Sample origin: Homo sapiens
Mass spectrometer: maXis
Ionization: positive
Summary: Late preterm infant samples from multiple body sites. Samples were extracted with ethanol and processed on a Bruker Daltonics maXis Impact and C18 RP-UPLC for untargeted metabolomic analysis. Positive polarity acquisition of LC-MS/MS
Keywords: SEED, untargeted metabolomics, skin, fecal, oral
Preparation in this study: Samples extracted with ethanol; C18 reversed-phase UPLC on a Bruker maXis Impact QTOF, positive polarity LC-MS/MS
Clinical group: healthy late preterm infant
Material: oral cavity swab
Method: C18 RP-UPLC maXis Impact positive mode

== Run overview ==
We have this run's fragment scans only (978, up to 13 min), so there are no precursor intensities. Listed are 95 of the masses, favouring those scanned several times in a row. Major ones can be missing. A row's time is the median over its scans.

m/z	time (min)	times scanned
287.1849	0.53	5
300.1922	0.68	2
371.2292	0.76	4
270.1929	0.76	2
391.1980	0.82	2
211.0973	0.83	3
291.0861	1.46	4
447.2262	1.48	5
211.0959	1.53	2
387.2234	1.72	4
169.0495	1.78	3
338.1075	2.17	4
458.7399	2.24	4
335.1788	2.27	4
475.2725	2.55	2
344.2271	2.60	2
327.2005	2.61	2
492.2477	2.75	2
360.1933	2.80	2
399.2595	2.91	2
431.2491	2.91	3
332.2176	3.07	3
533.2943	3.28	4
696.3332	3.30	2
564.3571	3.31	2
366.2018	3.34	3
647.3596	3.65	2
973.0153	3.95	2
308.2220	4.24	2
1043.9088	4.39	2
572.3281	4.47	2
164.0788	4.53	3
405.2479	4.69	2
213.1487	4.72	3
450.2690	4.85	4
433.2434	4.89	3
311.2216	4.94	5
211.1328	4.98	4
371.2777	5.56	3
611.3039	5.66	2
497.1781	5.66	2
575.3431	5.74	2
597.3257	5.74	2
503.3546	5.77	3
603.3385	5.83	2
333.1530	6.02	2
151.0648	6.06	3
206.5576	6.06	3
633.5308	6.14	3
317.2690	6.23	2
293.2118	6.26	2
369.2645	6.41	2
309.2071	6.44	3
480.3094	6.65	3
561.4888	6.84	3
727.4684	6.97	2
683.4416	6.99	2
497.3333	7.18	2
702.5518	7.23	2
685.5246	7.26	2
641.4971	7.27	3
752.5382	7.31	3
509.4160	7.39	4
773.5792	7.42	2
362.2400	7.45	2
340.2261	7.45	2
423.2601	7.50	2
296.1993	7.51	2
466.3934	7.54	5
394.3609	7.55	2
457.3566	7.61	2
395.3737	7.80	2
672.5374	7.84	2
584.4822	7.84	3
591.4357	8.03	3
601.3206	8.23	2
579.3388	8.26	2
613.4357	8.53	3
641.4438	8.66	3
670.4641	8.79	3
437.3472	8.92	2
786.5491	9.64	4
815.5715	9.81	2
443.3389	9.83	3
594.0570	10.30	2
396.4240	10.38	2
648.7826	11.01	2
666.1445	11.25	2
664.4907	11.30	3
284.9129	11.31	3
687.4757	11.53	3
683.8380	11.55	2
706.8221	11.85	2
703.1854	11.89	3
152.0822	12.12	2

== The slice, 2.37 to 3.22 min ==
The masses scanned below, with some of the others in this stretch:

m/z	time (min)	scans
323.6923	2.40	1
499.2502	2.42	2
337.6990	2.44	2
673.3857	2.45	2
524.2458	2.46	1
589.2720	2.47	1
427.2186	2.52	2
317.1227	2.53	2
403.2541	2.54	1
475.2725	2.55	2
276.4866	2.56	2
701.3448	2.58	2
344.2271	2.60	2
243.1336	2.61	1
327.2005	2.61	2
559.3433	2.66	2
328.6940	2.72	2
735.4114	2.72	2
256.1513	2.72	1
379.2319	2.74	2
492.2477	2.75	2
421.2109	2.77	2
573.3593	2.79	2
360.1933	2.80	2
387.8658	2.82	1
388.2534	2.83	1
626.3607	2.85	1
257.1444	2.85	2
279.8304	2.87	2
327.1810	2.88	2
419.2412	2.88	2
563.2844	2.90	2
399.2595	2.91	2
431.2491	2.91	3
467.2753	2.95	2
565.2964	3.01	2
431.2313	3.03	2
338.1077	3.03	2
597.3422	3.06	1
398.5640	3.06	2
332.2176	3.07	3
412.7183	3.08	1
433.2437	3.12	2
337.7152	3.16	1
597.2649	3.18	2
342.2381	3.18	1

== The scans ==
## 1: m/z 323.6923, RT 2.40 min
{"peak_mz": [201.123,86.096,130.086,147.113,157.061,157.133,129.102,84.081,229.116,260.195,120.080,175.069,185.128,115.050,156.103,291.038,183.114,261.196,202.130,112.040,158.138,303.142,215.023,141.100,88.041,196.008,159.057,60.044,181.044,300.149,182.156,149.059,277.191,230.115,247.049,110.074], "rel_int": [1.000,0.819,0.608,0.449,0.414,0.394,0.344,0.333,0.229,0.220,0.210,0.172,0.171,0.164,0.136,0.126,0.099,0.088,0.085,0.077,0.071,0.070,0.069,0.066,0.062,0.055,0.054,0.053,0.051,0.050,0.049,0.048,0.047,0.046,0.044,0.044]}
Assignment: Low-mass fragments fit 112.040 C5H6NO2+, 88.041 C3H6NO2+, 86.096 C5H12N+, 84.081 C5H10N+, 60.044 C2H6NO+. Commonly read as 86.096 (leucine or isoleucine immonium), 84.081 (lysine or pipecolate immonium), though other structures fit.

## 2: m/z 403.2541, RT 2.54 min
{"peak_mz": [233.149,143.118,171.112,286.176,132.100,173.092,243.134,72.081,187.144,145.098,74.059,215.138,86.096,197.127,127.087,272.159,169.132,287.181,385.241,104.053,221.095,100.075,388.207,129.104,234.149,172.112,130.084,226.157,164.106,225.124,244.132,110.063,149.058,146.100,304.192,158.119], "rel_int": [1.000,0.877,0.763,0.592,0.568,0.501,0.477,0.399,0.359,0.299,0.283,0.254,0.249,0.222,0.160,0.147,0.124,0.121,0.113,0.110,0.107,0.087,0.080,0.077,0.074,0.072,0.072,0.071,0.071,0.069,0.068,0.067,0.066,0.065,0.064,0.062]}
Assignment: C18H35N4O6+; most likely C18H34N4O6 as [M+H]+. No structure assigned.
Peaks:
72.081 = C4H10N+
74.059 = C3H8NO+
86.096 = C5H12N+
100.075 = C5H10NO+
127.087 = C6H11N2O+
143.118 = C7H15N2O+
145.098 = C6H13N2O2+
149.058 = C9H9O2+
164.106 = C10H14NO+
169.132 = C9H17N2O+
171.112 = C8H15N2O2+
172.112 = C12H14N+
173.092 = C7H13N2O3+
187.144 = C9H19N2O2+
197.127 = C10H17N2O2+
215.138 = C10H19N2O3+
221.095 = C16H13O+
225.124 = C11H17N2O3+
233.149 = C10H21N2O4+
243.134 = C11H19N2O4+
244.132 = C15H18NO2+
272.159 = C12H22N3O4+
286.176 = C13H24N3O4+
385.241 = C18H33N4O5+

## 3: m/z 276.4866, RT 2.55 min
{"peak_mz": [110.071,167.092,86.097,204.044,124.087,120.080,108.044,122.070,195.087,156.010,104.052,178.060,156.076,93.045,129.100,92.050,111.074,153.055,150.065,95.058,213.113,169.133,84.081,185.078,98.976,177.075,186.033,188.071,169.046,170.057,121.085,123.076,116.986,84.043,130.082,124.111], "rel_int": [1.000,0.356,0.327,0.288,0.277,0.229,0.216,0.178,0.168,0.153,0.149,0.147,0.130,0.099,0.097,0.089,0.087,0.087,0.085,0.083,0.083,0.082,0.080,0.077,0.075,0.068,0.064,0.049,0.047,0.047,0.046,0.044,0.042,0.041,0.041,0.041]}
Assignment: Unknown.

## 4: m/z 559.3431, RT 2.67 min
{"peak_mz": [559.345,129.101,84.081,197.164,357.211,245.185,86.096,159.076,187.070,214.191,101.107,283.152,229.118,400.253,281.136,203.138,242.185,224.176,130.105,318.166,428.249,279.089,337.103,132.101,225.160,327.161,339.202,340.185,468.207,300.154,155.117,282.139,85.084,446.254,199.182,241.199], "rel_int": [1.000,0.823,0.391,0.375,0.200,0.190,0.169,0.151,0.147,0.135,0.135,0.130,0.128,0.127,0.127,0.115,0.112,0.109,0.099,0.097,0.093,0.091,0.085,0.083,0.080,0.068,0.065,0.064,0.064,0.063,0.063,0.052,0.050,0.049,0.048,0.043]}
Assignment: C25H47N6O8+; most likely C25H46N6O8 as [M+H]+. No structure assigned. Class: Carboxylic acids and derivatives.
Peaks:
84.081 = C5H10N+
86.096 = C5H12N+
101.107 = C5H13N2+
129.101 = C6H13N2O+
132.101 = C6H14NO2+
155.117 = C8H15N2O+
159.076 = C6H11N2O3+
187.070 = C7H11N2O4+
197.164 = C11H21N2O+
199.182 = C11H23N2O+
203.138 = C9H19N2O3+
214.191 = C11H24N3O+
224.176 = C12H22N3O+
225.160 = C12H21N2O2+
245.185 = C12H25N2O3+
300.154 = C13H22N3O5+
318.166 = C13H24N3O6+
327.161 = C9H23N6O7+
400.253 = C18H34N5O5+
428.249 = C19H34N5O6+
559.345 = precursor

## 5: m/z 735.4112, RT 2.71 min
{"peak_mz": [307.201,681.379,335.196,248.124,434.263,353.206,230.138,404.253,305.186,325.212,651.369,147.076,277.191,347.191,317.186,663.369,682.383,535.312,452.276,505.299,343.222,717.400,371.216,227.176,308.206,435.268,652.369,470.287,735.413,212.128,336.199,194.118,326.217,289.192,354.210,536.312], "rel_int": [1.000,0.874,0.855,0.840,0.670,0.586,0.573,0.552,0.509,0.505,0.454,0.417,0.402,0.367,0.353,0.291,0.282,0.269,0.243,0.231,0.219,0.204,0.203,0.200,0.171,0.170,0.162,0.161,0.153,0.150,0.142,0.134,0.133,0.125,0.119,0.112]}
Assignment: Ion formula probably C32H59N6O13+.
Peaks:
147.076 = C5H11N2O3+
194.118 = C11H16NO2+
212.128 = C11H18NO3+
227.176 = C12H23N2O2+
248.124 = C9H18N3O5+
277.191 = C16H25N2O2+
289.192 = C17H25N2O2+
305.186 = C17H25N2O3+
307.201 = C17H27N2O3+
317.186 = C18H25N2O3+
452.276 = C23H38N3O6+
470.287 = C23H40N3O7+
681.379 = C32H53N6O10+
717.400 = C32H57N6O12+
735.413 = precursor

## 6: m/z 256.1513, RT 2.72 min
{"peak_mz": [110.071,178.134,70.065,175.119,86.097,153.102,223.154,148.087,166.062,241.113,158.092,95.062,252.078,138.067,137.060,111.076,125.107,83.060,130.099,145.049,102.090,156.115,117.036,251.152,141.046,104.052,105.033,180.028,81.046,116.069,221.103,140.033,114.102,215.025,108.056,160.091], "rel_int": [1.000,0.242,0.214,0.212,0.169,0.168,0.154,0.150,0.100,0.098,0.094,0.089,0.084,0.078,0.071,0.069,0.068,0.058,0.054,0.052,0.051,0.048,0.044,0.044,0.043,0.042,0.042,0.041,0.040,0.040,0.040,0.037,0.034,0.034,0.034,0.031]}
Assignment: Low-mass fragments fit 95.062 C5H7N2+, 86.097 C5H12N+, 83.060 C4H7N2+, 70.065 C4H8N+. Commonly read as 86.097 (leucine or isoleucine immonium), 70.065 (proline immonium), though other structures fit.

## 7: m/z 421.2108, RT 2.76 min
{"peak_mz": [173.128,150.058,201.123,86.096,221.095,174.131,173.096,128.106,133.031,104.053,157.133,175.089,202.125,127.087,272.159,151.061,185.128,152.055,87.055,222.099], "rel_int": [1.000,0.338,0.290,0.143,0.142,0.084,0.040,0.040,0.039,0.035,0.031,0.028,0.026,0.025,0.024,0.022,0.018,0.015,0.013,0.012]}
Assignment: C17H33N4O6S+; most likely C17H32N4O6S as [M+H]+. No structure assigned.
Peaks:
86.096 = C5H12N+
128.106 = C7H14NO+
150.058 = C5H12NO2S+
173.096 = C12H13O+
173.128 = C8H17N2O2+
201.123 = C9H17N2O3+

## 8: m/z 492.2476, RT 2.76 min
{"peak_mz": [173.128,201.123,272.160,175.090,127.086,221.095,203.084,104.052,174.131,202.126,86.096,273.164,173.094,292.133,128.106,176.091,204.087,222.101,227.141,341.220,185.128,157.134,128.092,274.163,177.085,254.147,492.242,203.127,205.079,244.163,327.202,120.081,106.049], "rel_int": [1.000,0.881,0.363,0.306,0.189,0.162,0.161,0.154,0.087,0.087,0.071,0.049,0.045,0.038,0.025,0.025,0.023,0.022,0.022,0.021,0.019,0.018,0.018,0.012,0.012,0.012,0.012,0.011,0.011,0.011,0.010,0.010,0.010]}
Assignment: C20H38N5O7S+; most likely C20H37N5O7S as [M+H]+. No structure assigned. Class: Carboxylic acids and derivatives.
Peaks:
86.096 = C5H12N+
104.052 = C4H10NS+
127.086 = C6H11N2O+
173.128 = C8H17N2O2+
175.090 = C7H15N2OS+
201.123 = C9H17N2O3+
272.160 = C12H22N3O4+

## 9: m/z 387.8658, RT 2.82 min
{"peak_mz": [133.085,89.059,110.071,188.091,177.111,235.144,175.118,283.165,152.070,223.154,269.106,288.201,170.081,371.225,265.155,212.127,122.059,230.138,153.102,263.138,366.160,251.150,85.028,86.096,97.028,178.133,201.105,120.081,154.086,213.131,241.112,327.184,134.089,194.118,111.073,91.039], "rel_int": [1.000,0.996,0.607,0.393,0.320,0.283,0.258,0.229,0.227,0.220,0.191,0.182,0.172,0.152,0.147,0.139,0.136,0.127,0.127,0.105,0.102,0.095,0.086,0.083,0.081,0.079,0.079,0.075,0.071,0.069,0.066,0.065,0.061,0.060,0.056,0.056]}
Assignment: Low-mass fragments fit 120.081 C8H10N+, 91.039 C3H7O3+, 89.059 C4H9O2+, 86.096 C5H12N+, 85.028 C4H5O2+. Commonly read as 89.059 (polyethylene glycol unit), though other structures fit.

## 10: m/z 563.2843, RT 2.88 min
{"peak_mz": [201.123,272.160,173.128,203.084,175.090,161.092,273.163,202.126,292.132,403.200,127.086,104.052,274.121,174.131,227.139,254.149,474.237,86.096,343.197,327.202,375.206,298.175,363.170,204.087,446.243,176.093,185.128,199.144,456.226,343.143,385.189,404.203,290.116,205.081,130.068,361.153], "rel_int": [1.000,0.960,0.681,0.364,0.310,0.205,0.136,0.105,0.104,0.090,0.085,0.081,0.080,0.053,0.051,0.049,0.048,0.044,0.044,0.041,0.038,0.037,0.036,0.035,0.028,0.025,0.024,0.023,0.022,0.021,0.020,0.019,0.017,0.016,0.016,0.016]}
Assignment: C23H43N6O8S+; most likely C23H42N6O8S as [M+H]+. No structure assigned.
Peaks:
86.096 = C5H12N+
104.052 = C4H10NS+
127.086 = C6H11N2O+
161.092 = C6H13N2O3+
173.128 = C8H17N2O2+
175.090 = C7H15N2OS+
201.123 = C9H17N2O3+
227.139 = C11H19N2O3+
254.149 = C12H20N3O3+
272.160 = C12H22N3O4+
343.197 = C15H27N4O5+
474.237 = C20H36N5O6S+

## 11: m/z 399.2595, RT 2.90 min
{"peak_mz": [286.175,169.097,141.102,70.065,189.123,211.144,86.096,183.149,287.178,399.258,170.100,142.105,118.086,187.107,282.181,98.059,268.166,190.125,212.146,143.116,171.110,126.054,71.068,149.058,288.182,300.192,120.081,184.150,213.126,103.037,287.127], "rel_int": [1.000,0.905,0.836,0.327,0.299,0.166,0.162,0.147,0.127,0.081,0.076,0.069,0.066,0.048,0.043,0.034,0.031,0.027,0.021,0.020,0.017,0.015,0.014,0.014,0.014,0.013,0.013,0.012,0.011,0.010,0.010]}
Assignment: C19H35N4O5+; most likely C19H34N4O5 as [M+H]+. No structure assigned. Class: Polypeptides.
Peaks:
70.065 = C4H8N+
86.096 = C5H12N+
118.086 = C5H12NO2+
141.102 = C7H13N2O+
169.097 = C8H13N2O2+
183.149 = C10H19N2O+
187.107 = C8H15N2O3+
189.123 = C8H17N2O3+
211.144 = C11H19N2O2+
282.181 = C14H24N3O3+
286.175 = C13H24N3O4+
399.258 = precursor
Ranked candidates for C19H34N4O5 [M+H]+:
CCC(C)C(N)C(=O)N1CCCC1C(=O)NC(C)C(=O)NC(C(=O)O)C(C)C (in silico) (0.12)
CC(C)CC(N)C(=O)N1CCCC1C(=O)NC(C)C(=O)NC(C(=O)O)C(C)C (in silico) (0.04)
none of these (0.84)

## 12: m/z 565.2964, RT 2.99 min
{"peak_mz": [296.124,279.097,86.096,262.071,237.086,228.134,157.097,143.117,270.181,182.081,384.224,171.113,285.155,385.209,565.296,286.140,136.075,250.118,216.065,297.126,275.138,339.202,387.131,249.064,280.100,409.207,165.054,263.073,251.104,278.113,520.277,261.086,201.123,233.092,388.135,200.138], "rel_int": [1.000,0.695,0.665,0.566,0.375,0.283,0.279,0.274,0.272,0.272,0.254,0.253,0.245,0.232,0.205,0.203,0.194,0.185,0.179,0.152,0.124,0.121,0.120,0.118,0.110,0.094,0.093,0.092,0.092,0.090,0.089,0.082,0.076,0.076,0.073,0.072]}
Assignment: C26H41N6O8+; most likely C26H40N6O8 as [M+H]+. No structure assigned.
Peaks:
86.096 = C5H12N+
136.075 = C8H10NO+
143.117 = C7H15N2O+
157.097 = C7H13N2O2+
165.054 = C9H9O3+
171.113 = C8H15N2O2+
182.081 = C9H12NO3+
200.138 = C9H18N3O2+
201.123 = C9H17N2O3+
216.065 = C12H10NO3+
228.134 = C10H18N3O3+
233.092 = C12H13N2O3+
249.064 = C15H9N2O2+
250.118 = C12H16N3O3+
270.181 = C13H24N3O3+
275.138 = C15H19N2O3+
278.113 = C13H16N3O4+
286.140 = C12H20N3O5+
296.124 = C13H18N3O5+
384.224 = C17H30N5O5+
388.135 = C20H22NO7+
520.277 = C25H38N5O7+
565.296 = precursor
Ranked candidates for C26H40N6O8 [M+H]+:
CC(C)CC(NC(=O)CNC(=O)C(N)C(C)C)C(=O)NC(CC(N)=O)C(=O)NC(Cc1ccc(O)cc1)C(=O)O (in silico) (0.13)
none of these (0.87)

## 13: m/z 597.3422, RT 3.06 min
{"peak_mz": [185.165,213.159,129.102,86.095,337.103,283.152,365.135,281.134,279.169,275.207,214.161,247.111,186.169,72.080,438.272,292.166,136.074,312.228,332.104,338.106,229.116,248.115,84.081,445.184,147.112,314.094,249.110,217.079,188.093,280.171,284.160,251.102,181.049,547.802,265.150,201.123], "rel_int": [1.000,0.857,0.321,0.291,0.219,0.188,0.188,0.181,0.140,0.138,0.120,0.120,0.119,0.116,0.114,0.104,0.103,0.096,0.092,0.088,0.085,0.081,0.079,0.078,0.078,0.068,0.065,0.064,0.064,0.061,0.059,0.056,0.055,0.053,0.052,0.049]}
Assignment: Ion formula probably C28H50N2NaO10+. Another ion of the same compound would help confirm this.
Peaks:
72.080 = C4H10N+
84.081 = C5H10N+
86.095 = C5H12N+
129.102 = C6H13N2O+
147.112 = C6H15N2O2+
181.049 = C9H9O4+
185.165 = C10H21N2O+
217.079 = C6H14N2NaO5+
265.150 = C12H22N2NaO3+
275.207 = C15H28N2NaO+
284.160 = C16H23NNaO2+
312.228 = C19H31NNaO+
337.103 = C13H18N2NaO7+
365.135 = C15H22N2NaO7+

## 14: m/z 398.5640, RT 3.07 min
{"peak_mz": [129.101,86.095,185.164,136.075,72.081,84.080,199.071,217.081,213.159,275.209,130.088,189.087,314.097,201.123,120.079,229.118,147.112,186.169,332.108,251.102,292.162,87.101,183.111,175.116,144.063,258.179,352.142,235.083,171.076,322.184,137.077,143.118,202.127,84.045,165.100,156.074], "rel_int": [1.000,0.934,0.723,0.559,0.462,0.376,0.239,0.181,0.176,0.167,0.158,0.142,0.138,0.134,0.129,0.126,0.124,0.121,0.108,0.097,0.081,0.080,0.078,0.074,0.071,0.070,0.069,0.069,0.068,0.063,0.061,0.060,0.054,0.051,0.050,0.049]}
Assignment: Low-mass fragments fit 147.112 C6H15N2O2+, 86.095 C5H12N+, 84.080 C5H10N+, 84.045 C4H6NO+, 72.081 C4H10N+. Commonly read as 86.095 (leucine or isoleucine immonium), 84.080 (lysine or pipecolate immonium), though other structures fit.

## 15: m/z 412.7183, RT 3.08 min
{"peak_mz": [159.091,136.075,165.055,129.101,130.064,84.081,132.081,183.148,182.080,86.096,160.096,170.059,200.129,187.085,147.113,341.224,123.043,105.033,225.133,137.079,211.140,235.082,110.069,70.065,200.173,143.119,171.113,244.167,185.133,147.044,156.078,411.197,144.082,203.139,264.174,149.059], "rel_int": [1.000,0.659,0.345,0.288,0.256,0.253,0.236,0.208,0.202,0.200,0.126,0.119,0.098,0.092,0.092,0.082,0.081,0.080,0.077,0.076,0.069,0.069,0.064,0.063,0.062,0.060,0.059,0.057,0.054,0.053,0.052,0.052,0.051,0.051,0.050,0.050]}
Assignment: Low-mass fragments fit 143.119 C7H15N2O+, 132.081 C9H10N+, 86.096 C5H12N+, 84.081 C5H10N+, 70.065 C4H8N+. Commonly read as 86.096 (leucine or isoleucine immonium), 84.081 (lysine or pipecolate immonium), though other structures fit.

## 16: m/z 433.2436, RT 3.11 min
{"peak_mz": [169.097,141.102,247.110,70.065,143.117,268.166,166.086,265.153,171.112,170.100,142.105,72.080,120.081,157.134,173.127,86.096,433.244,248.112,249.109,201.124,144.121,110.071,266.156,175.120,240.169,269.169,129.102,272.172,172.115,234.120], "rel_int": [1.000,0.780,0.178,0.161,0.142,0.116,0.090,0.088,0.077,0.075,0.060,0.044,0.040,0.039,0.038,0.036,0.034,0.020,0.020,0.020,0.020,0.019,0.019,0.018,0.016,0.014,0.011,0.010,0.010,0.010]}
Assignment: C22H33N4O5+; most likely C22H32N4O5 as [M+H]+. No structure assigned.
Peaks:
70.065 = C4H8N+
72.080 = C4H10N+
141.102 = C7H13N2O+
143.117 = C7H15N2O+
166.086 = C9H12NO2+
169.097 = C8H13N2O2+
171.112 = C8H15N2O2+
265.153 = C14H21N2O3+
268.166 = C13H22N3O3+
433.244 = precursor
Ranked candidates for C22H32N4O5 [M+H]+:
CC(NC(=O)C1CCCN1)C(=O)NC(C(=O)NC(Cc1ccccc1)C(=O)O)C(C)C (in silico) (0.22)
none of these (0.78)

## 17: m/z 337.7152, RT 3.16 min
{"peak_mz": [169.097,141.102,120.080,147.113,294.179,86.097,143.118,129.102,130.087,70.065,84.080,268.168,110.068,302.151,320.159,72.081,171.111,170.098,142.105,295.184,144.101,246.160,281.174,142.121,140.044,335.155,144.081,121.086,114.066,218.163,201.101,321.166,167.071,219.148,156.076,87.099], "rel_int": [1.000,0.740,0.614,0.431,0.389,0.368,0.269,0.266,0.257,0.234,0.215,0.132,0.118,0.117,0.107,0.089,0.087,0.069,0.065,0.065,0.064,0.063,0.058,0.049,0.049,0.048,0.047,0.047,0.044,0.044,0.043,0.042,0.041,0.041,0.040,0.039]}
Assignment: Low-mass fragments fit 86.097 C5H12N+, 84.080 C5H10N+, 72.081 C4H10N+, 70.065 C4H8N+. Commonly read as 86.097 (leucine or isoleucine immonium), 84.080 (lysine or pipecolate immonium), 70.065 (proline immonium), though other structures fit.

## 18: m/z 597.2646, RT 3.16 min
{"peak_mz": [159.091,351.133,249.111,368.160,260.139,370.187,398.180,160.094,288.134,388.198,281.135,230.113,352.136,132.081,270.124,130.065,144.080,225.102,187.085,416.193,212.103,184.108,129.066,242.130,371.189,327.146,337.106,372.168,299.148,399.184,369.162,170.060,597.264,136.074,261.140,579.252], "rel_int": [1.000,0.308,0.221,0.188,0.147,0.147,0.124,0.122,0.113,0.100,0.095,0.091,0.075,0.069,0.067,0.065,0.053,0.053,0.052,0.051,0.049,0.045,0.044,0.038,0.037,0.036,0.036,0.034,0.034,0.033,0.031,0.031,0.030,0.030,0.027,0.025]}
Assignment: C29H37N6O8+; most likely C29H36N6O8 as [M+H]+. No structure assigned.
Peaks:
129.066 = C5H9N2O2+
130.065 = C9H8N+
132.081 = C9H10N+
144.080 = C10H10N+
159.091 = C10H11N2+
184.108 = C8H14N3O2+
212.103 = C9H14N3O3+
225.102 = C14H13N2O+
230.113 = C9H16N3O4+
260.139 = C14H18N3O2+
270.124 = C15H16N3O2+
288.134 = C15H18N3O3+
351.133 = C20H19N2O4+
368.160 = C20H22N3O4+
597.264 = precursor
Ranked candidates for C29H36N6O8 [M+H]+:
CC(N)C(=O)NCC(=O)NC(C(=O)NC(Cc1c[nH]c2ccccc12)C(=O)NC(Cc1ccc(O)cc1)C(=O)O)C(C)O (in silico) (0.12)
none of these (0.88)

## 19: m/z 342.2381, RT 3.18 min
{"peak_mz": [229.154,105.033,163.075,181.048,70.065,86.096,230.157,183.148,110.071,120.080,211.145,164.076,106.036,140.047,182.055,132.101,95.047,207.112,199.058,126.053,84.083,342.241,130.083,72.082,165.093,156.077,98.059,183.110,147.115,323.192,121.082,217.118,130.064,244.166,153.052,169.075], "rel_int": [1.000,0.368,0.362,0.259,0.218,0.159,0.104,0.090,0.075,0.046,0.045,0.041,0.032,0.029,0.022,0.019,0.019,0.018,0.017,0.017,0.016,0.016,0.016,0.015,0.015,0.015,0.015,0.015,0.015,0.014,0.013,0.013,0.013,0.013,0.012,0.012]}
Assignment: Level 3: C17H31N3O4 | [M+H]+ | diprotin A or isomer | CCC(C)C(N)C(=O)N1CCCC1C(=O)NC(C(=O)O)C(C)CC.
Peaks:
70.065 = C4H8N+
72.082 = C4H10N+
86.096 = C5H12N+
98.059 = C5H8NO+
105.033 = C7H5O+
126.053 = C6H8NO2+
132.101 = C6H14NO2+
163.075 = C10H11O2+
183.148 = C10H19N2O+
211.145 = C11H19N2O2+
217.118 = C9H17N2O4+
229.154 = C11H21N2O3+
342.241 = precursor

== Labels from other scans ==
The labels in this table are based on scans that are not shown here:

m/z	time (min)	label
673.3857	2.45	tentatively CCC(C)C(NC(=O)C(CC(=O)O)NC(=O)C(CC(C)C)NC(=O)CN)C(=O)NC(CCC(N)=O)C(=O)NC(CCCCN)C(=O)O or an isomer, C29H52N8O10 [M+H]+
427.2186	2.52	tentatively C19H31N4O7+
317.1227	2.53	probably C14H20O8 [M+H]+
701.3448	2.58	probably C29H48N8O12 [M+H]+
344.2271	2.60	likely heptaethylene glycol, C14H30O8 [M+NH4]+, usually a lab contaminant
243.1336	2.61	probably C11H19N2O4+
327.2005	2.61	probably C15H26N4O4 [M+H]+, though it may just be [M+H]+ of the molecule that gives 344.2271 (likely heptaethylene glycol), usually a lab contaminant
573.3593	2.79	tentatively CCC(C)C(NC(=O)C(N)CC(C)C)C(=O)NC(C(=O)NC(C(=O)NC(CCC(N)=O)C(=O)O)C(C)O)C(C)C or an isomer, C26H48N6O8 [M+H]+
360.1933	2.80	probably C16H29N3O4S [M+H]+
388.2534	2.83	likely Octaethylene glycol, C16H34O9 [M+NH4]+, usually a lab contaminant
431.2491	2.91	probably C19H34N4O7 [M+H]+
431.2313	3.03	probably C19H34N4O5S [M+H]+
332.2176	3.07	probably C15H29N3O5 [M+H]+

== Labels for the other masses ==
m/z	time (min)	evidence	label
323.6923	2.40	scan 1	unlabelled
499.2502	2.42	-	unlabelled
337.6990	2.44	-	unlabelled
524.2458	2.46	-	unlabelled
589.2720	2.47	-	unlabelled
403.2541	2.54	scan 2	probably C18H34N4O6 [M+H]+
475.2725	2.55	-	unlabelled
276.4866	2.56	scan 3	unlabelled
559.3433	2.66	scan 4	probably C25H46N6O8 [M+H]+
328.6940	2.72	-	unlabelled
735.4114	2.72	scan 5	tentatively C32H59N6O13+
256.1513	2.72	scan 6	unlabelled
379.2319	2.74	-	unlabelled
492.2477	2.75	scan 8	probably C20H37N5O7S [M+H]+
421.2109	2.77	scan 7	probably C17H32N4O6S [M+H]+
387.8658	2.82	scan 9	unlabelled
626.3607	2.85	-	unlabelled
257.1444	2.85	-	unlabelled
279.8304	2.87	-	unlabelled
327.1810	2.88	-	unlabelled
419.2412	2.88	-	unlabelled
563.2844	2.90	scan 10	probably C23H42N6O8S [M+H]+
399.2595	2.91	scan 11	probably C19H34N4O5 [M+H]+
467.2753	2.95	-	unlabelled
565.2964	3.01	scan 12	probably C26H40N6O8 [M+H]+
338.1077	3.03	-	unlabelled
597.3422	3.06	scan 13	tentatively C28H50N2NaO10+
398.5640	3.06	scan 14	unlabelled
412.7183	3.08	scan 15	unlabelled
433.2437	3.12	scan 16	probably C22H32N4O5 [M+H]+
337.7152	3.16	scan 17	unlabelled
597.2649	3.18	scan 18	probably C29H36N6O8 [M+H]+
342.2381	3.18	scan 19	tentatively diprotin A or an isomer, C17H31N3O4 [M+H]+